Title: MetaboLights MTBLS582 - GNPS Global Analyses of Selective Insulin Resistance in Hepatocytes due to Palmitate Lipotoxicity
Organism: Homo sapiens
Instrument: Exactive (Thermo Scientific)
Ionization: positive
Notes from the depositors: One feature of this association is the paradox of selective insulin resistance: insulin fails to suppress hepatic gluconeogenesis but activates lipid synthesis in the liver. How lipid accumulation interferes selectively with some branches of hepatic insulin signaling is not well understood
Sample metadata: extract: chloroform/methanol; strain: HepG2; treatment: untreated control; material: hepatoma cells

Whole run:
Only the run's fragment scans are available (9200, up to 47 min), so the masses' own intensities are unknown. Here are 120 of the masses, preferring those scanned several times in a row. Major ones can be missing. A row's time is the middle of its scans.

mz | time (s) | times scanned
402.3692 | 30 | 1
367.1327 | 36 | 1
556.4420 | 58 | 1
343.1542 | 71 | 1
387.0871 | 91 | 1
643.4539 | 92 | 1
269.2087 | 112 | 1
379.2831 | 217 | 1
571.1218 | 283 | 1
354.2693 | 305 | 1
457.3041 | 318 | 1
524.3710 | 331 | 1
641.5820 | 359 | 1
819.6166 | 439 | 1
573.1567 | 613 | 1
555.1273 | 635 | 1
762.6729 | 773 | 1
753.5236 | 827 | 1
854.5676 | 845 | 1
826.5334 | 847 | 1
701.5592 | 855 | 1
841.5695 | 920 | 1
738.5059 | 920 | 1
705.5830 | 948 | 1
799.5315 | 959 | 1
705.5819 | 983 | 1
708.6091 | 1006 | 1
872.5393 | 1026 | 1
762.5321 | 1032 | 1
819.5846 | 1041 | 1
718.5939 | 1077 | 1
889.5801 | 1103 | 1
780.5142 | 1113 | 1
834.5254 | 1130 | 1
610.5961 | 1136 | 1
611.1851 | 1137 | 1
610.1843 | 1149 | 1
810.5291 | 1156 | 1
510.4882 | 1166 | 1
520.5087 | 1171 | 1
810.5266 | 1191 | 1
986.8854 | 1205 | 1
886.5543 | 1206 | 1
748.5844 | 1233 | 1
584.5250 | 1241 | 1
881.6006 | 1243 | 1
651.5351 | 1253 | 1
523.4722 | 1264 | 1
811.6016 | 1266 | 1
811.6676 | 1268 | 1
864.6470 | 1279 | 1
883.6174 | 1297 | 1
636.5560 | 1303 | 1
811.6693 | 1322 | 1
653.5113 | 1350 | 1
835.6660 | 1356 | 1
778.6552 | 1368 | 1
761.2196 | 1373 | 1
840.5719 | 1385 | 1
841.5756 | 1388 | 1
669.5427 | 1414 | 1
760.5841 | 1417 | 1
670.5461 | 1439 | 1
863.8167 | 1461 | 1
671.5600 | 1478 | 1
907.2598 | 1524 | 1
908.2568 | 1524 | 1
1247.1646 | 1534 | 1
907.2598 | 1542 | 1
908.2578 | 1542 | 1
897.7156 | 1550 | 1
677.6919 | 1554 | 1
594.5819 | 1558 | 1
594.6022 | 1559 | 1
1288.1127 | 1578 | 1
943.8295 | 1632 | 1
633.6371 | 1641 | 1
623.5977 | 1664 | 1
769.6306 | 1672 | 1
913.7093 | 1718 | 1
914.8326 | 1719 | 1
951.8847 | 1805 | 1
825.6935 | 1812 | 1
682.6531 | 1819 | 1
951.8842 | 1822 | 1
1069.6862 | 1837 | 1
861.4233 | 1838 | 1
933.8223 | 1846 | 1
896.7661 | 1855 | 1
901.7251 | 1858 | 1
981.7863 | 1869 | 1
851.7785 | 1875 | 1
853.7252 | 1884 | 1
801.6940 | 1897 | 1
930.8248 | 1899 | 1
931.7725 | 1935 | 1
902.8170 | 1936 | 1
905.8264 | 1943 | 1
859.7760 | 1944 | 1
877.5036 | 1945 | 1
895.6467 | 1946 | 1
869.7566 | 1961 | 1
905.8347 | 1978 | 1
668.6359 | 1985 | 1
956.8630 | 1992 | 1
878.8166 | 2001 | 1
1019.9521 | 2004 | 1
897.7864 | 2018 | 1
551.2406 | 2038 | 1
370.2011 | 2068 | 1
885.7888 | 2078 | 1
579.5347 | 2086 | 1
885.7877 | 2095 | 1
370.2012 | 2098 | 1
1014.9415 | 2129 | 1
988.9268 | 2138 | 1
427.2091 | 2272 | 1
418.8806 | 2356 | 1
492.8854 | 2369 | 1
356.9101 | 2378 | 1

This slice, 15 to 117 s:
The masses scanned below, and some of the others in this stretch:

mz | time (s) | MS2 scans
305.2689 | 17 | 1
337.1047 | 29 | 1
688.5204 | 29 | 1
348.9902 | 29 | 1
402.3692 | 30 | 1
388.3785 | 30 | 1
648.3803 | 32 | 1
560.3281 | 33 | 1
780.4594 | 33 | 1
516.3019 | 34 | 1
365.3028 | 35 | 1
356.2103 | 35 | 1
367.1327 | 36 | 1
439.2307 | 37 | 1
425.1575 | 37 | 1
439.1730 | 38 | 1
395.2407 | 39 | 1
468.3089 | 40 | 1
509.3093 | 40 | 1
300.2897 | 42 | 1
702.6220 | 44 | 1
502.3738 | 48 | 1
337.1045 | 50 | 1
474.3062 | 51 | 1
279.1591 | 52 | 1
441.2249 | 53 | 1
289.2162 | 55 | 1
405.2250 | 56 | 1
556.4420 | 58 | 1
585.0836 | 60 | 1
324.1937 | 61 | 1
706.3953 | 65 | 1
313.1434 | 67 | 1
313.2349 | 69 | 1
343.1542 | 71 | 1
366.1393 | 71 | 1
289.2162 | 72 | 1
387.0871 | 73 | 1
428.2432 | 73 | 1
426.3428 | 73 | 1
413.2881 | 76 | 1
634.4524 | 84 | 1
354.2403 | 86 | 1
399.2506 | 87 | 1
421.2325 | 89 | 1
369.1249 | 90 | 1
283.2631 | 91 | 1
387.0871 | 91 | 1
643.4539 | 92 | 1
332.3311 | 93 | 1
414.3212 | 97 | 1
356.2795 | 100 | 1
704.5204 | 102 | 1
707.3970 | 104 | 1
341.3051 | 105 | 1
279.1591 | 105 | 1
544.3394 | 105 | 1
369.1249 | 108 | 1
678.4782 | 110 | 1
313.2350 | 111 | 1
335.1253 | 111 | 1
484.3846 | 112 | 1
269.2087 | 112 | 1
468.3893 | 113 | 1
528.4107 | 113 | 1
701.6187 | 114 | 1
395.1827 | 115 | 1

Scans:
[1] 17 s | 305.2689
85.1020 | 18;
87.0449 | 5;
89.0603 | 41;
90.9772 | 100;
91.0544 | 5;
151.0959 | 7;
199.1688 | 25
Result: Best ion formula, uncertain: C17H37O4+. The call may need more than this one scan. Much of the strong signal is not assigned to this ion.

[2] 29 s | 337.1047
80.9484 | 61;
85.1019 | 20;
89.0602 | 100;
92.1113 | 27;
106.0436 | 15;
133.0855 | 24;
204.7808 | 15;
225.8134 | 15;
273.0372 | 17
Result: Low-mass fragments fit 89.0602 C4H9O2+, 85.1019 C6H13+. No confident formula. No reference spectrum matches.

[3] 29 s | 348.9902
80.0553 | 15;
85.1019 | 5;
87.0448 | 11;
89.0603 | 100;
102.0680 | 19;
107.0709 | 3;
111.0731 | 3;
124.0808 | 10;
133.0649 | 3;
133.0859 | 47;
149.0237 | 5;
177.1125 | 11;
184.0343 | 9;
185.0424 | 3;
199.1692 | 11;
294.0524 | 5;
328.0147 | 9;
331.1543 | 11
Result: Low-mass fragments fit 89.0603 C4H9O2+, 87.0448 C4H7O2+. No confident formula. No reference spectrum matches.

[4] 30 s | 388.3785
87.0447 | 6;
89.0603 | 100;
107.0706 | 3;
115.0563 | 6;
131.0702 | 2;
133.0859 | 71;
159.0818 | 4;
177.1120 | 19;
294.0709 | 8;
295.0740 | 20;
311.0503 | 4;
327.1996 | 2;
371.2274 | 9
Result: Low-mass fragments fit 89.0603 C4H9O2+, 87.0447 C4H7O2+. No confident formula. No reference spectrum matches.

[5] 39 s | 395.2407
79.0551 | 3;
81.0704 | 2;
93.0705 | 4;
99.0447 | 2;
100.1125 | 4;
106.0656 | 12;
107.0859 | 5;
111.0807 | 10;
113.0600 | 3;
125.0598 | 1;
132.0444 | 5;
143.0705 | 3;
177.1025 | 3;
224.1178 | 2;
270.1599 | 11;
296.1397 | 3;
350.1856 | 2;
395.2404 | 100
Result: The ion is C20H36NaO6+. Another ion of the same compound would help confirm this.

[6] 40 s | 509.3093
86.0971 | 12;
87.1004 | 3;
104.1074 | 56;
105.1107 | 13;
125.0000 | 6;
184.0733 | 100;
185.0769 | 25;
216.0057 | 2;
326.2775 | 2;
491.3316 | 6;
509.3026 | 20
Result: Low-mass fragments fit 104.1074 C5H14NO+, 86.0971 C5H12N+. No confident formula. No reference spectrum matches.

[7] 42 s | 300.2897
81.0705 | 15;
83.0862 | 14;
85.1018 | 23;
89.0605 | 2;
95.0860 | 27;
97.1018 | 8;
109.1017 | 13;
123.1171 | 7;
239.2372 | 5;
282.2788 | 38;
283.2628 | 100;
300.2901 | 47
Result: The ion is C18H38NO2+.

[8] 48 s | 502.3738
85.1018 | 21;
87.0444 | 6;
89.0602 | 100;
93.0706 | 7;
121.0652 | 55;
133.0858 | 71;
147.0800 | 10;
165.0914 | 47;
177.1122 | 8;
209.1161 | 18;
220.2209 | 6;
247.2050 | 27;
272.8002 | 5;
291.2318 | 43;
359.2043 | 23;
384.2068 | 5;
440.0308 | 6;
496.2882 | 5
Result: Ion C27H52NO7+, likely [M+NH4]+ of C27H48O7; structure open. Class: Benzene and substituted derivatives.
Chance of each structure for C27H48O7 [M+NH4]+:
  CCCCCCC(C)(C)c1ccc(OCCOCCOCCOCCOCCOCCO)cc1, p=0.21
  CCCCCCCCCc1ccc(OCCOCCOCCOCCOCCOCCO)cc1, p=0.14
  other, p=0.65
Peak formulas, by exact mass:
  85.1018: C6H13+
  87.0444: C4H7O2+
  93.0706: C7H9+
  121.0652: C8H9O+
  165.0914: C10H13O2+

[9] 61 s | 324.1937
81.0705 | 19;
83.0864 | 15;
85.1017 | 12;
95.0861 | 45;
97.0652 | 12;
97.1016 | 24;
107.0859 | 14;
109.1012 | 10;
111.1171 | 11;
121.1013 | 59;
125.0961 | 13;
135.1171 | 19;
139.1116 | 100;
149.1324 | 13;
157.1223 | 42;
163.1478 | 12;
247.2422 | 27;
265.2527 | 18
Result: Low-mass fragments fit 135.1171 C10H15+, 121.1013 C9H13+, 111.1171 C8H15+, 109.1012 C8H13+, 107.0859 C8H11+, 97.1016 C7H13+, 97.0652 C6H9O+, 95.0861 C7H11+, 85.1017 C6H13+, 81.0705 C6H9+. No confident formula. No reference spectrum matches.

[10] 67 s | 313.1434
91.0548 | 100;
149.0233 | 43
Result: [M+H]+ of C19H20O4: Benzyl butyl phthalate, CCCCOC(=O)c1ccccc1C(=O)OCc1ccccc1, or an isomer much like it. Class: Benzene and substituted derivatives.
Peak formulas, by exact mass:
  91.0548: C7H7+
  149.0233: C8H5O3+ loss of C11H16O

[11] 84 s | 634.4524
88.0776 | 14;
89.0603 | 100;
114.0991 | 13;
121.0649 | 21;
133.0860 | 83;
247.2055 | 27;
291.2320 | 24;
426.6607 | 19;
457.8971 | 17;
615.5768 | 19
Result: [M+NH4]+ of C33H60O10; best candidate, uncertain: Nonoxynol-9, CCCCCCCCCc1ccc(OCCOCCOCCOCCOCCOCCOCCOCCOCCO)cc1. Class: Phenol ethers.
Chance of each structure for C33H60O10 [M+NH4]+:
  Nonoxynol-9, CCCCCCCCCc1ccc(OCCOCCOCCOCCOCCOCCOCCOCCOCCO)cc1, p=0.62
  other, p=0.38
Peak formulas, by exact mass:
  89.0603: C4H9O2+
  121.0649: C8H9O+
  133.0860: C6H13O3+

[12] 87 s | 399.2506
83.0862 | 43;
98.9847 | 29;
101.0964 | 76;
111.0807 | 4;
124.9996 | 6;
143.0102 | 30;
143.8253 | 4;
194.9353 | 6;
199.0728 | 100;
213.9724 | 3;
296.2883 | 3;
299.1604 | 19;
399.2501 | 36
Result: Likely Tri(butoxyethyl)phosphate, CCCCOCCOP(=O)(OCCOCCCC)OCCOCCCC (C18H39O7P, [M+H]+). Class: Organic phosphoric acids and derivatives.
Chance of each structure for C18H39O7P [M+H]+:
  Tri(butoxyethyl)phosphate, CCCCOCCOP(=O)(OCCOCCCC)OCCOCCCC, p=0.87
  other, p=0.13
Peak formulas, by exact mass:
  83.0862: C6H11+
  98.9847: H4O4P+
  101.0964: C6H13O+
  111.0807: C7H11O+
  124.9996: C2H6O4P+
  143.0102: C2H8O5P+
  399.2501: C18H40O7P+ precursor

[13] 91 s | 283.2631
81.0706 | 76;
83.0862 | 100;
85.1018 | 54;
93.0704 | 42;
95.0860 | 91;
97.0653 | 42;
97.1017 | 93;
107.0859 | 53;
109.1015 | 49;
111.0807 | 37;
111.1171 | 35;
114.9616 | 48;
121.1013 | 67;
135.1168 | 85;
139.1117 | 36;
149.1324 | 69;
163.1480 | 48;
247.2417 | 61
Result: The ion is C18H35O2+.
Peak formulas, by exact mass:
  81.0706: C6H9+
  83.0862: C6H11+
  85.1018: C6H13+ loss of C12H22O2
  93.0704: C7H9+
  95.0860: C7H11+ loss of C11H24O2
  97.0653: C6H9O+ loss of C12H26O
  97.1017: C7H13+ loss of C11H22O2
  107.0859: C8H11+
  109.1015: C8H13+ loss of C10H22O2
  111.0807: C7H11O+ loss of C11H24O
  111.1171: C8H15+ loss of C10H20O2
  121.1013: C9H13+
  135.1168: C10H15+
  139.1117: C9H15O+ loss of C9H20O
  149.1324: C11H17+

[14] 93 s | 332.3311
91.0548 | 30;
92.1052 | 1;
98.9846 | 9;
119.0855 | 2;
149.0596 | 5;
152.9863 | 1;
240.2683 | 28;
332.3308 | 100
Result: The ion is C23H42N+.

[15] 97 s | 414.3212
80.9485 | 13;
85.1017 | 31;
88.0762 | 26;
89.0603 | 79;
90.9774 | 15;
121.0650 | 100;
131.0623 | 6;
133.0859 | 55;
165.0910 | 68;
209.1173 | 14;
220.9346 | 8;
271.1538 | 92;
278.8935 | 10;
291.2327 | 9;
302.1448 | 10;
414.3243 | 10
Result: The ion is C23H44NO5+.
Peak formulas, by exact mass:
  85.1017: C6H13+
  121.0650: C8H9O+
  165.0910: C10H13O2+
  209.1173: C12H17O3+
  414.3243: C23H44NO5+ precursor

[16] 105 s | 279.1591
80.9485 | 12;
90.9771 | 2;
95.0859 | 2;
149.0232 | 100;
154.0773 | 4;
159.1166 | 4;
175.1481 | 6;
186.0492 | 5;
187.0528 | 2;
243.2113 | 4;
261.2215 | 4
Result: Ion C16H23O4+, likely [M+H]+ of C16H22O4; structure open. Class: Benzene and substituted derivatives.
Chance of each structure for C16H22O4 [M+H]+:
  Diisobutyl phthalate, CC(C)COC(=O)c1ccccc1C(=O)OCC(C)C, p=0.29
  Dibutyl phthalate, CCCCOC(=O)c1ccccc1C(=O)OCCCC, p=0.06
  other, p=0.65
Peak formulas, by exact mass:
  149.0232: C8H5O3+ loss of C8H18O
  159.1166: C12H15+ loss of C4H8O4
  175.1481: C13H19+ loss of C3H4O4

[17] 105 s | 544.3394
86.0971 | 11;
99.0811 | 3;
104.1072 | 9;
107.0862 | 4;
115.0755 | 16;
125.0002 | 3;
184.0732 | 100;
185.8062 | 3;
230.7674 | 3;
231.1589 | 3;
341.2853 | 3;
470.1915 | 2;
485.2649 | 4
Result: Level 3: LPC 20:4 | C28H50NO7P | [M+H]+.
Peak formulas, by exact mass:
  86.0971: C5H12N+
  104.1072: C5H14NO+
  107.0862: C8H11+
  115.0755: C6H11O2+
  184.0732: C5H15NO4P+

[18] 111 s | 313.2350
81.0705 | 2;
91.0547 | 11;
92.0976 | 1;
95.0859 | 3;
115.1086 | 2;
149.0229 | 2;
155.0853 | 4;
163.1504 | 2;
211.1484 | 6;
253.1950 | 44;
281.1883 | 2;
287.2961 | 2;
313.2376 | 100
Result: The ion is C16H34NaO4+. Another ion of the same compound would help confirm this.

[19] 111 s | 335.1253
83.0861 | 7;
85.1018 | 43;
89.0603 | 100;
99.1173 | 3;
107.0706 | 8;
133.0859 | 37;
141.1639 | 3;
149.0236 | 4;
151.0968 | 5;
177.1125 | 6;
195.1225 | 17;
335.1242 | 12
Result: Ion C19H20NaO4+, likely [M+Na]+ of C19H20O4; structure open. Another ion of the same compound would help confirm this.
Peak formulas, by exact mass:
  83.0861: C6H11+
  85.1018: C6H13+
  107.0706: C4H11O3+
  149.0236: C8H5O3+ loss of C11H15NaO
  335.1242: C19H20NaO4+ precursor

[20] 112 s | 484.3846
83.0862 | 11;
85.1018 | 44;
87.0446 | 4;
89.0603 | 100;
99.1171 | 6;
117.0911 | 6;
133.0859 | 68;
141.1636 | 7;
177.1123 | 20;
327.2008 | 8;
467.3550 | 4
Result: Tentatively CCCCCCCCCCOCCOCCOCCOCCOCCOCCOCCO or a related isomer (C24H50O8, [M+NH4]+). Class: Organooxygen compounds.
Peak formulas, by exact mass:
  83.0862: C6H11+
  85.1018: C6H13+
  87.0446: C4H7O2+
  89.0603: C4H9O2+
  99.1171: C7H15+
  117.0911: C6H13O2+
  133.0859: C6H13O3+
  141.1636: C10H21+
  177.1123: C8H17O4+

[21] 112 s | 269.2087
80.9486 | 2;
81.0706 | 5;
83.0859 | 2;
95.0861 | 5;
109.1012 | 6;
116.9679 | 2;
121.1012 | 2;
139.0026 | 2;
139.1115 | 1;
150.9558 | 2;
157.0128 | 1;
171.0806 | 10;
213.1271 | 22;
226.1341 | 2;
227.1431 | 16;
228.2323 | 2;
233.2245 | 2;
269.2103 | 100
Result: No confident formula. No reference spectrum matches.

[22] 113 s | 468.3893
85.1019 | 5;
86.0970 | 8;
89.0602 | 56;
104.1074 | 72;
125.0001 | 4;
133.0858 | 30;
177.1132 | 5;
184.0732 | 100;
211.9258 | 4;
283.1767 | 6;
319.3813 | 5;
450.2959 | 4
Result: Low-mass fragments fit 104.1074 C5H14NO+, 89.0602 C4H9O2+, 86.0970 C5H12N+, 85.1019 C6H13+. No confident formula. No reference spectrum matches.

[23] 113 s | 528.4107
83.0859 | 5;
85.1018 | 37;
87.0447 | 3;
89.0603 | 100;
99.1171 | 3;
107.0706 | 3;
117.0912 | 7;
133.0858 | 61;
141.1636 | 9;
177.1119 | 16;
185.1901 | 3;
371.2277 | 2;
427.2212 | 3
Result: Tentatively CCCCCCCCCCOCCOCCOCCOCCOCCOCCOCCOCCO or a related isomer (C26H54O9, [M+NH4]+). Class: Organooxygen compounds.
Chance of each structure for C26H54O9 [M+NH4]+:
  CCCCCCCCCCOCCOCCOCCOCCOCCOCCOCCOCCO, p=0.47
  CC(C)CCCCCCCOCCOCCOCCOCCOCCOCCOCCOCCO, p=0.08
  CCCCCC(CCC)COCCOCCOCCOCCOCCOCCOCCOCCO, p=0.04
  other, p=0.41
Peak formulas, by exact mass:
  83.0859: C6H11+
  85.1018: C6H13+
  89.0603: C4H9O2+
  117.0912: C6H13O2+
  133.0858: C6H13O3+
  141.1636: C10H21+
  177.1119: C8H17O4+

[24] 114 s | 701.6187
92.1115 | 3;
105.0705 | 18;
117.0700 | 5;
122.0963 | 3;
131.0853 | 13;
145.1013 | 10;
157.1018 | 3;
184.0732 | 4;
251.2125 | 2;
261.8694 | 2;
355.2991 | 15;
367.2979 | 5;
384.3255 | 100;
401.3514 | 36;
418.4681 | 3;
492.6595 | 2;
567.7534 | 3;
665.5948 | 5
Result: Best ion formula, uncertain: C44H81N2O4+. Class: Fatty Acyls.
Chance of each structure for C44H80N2O4 [M+H]+:
  CCCCCCC(O)CCCCCCCCCCC(=O)NCc1cccc(CNC(=O)CCCCCCCCCCC(O)CCCCCC)c1, p=0.33
  other, p=0.67
Peak formulas, by exact mass:
  105.0705: C8H9+
  117.0700: C9H9+
  131.0853: C10H11+
  145.1013: C11H13+
  367.2979: C21H39N2O3+

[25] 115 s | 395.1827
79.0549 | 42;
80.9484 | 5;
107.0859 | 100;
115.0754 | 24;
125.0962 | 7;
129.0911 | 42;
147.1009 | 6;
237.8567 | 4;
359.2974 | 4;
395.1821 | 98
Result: Ion C22H28NaO5+, likely [M+Na]+ of C22H28O5; structure open. This scan alone may not settle the call.
Chance of each structure for C22H28O5 [M+Na]+:
  Prednylidene, C=C1CC2C3CCC4=CC(=O)C=CC4(C)C3C(O)CC2(C)C1(O)C(=O)CO, p=0.22
  other, p=0.78
Peak formulas, by exact mass:
  79.0549: C6H7+
  107.0859: C8H11+
  115.0754: C6H11O2+
  125.0962: C8H13O+
  129.0911: C7H13O2+
  395.1821: C22H28NaO5+ precursor

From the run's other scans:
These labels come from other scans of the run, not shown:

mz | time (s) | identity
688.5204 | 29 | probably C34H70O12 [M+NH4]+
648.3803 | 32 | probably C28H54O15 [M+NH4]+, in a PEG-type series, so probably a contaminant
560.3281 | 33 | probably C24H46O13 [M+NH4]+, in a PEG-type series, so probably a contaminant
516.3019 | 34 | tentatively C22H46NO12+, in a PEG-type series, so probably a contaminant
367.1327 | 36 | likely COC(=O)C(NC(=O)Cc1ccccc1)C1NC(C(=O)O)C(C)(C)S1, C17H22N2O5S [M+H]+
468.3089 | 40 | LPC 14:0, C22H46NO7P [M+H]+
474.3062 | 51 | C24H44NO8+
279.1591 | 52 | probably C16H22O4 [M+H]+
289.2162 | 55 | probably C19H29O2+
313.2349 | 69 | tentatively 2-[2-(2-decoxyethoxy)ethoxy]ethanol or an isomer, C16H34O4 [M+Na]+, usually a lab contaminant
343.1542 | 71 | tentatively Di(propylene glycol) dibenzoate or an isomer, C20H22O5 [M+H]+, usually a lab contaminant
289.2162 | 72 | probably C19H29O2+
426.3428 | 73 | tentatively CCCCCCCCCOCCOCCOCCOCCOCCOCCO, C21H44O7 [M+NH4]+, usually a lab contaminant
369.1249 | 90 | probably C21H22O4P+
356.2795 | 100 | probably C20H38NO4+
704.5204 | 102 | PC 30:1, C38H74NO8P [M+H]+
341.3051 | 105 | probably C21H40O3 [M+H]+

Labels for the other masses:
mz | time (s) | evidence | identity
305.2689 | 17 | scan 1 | tentatively C17H37O4+ (the spectrum may be mixed)
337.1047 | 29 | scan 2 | unknown
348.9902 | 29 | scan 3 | unknown
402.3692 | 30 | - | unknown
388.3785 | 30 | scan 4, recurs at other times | unknown (perhaps background, or a peak's tail)
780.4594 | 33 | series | probably an ethoxylated polymer, in a series 44.026 Da apart in neutral mass
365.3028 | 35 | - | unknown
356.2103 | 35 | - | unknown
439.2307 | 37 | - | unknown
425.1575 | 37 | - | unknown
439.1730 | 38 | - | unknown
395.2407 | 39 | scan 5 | probably C20H36NaO6+
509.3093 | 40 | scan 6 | unknown
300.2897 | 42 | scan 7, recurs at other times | probably C18H38NO2+ (perhaps background, or a peak's tail)
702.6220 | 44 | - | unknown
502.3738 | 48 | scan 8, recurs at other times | probably C27H48O7 [M+NH4]+ (perhaps background, or a peak's tail)
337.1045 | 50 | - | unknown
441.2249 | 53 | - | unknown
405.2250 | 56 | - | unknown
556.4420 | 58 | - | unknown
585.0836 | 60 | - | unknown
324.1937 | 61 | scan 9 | unknown
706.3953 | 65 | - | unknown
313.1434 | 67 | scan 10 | Benzyl butyl phthalate or an isomer, C19H20O4 [M+H]+, usually a lab contaminant
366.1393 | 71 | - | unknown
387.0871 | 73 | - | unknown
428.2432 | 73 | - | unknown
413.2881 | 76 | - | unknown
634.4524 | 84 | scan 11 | tentatively Nonoxynol-9, C33H60O10 [M+NH4]+, usually a lab contaminant
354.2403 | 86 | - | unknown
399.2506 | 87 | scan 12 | likely Tri(butoxyethyl)phosphate, C18H39O7P [M+H]+, usually a lab contaminant
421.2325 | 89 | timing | probably [M+Na]+ of the molecule that gives 399.2506 (likely Tri(butoxyethyl)phosphate), usually a lab contaminant
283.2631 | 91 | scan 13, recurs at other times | C18H35O2+ (perhaps background, or a peak's tail)
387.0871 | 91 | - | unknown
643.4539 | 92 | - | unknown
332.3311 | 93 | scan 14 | probably C23H42N+
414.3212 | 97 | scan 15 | C23H44NO5+
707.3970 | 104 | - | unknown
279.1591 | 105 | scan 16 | probably C16H22O4 [M+H]+
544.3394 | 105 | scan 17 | LPC 20:4, C28H50NO7P [M+H]+
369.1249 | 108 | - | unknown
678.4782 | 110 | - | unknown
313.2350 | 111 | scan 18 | probably C16H34NaO4+
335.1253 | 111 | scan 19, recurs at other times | probably C19H20O4 [M+Na]+ (perhaps background, or a peak's tail)
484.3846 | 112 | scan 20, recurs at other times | tentatively CCCCCCCCCCOCCOCCOCCOCCOCCOCCOCCO or an isomer, C24H50O8 [M+NH4]+, usually a lab contaminant (perhaps background, or a peak's tail)
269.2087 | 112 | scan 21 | unknown
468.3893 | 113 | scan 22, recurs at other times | unknown (perhaps background, or a peak's tail)
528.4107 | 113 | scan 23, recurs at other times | tentatively CCCCCCCCCCOCCOCCOCCOCCOCCOCCOCCOCCO or an isomer, C26H54O9 [M+NH4]+, usually a lab contaminant (perhaps background, or a peak's tail)
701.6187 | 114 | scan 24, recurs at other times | tentatively C44H81N2O4+ (perhaps background, or a peak's tail)
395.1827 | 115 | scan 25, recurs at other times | probably C22H28O5 [M+Na]+ (perhaps background, or a peak's tail)

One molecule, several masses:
- At 87 s, 2 masses probably come from one molecule, likely Tri(butoxyethyl)phosphate (C18H39O7P), usually a lab contaminant: 399.2506 [M+H]+ and 421.2325 [M+Na]+.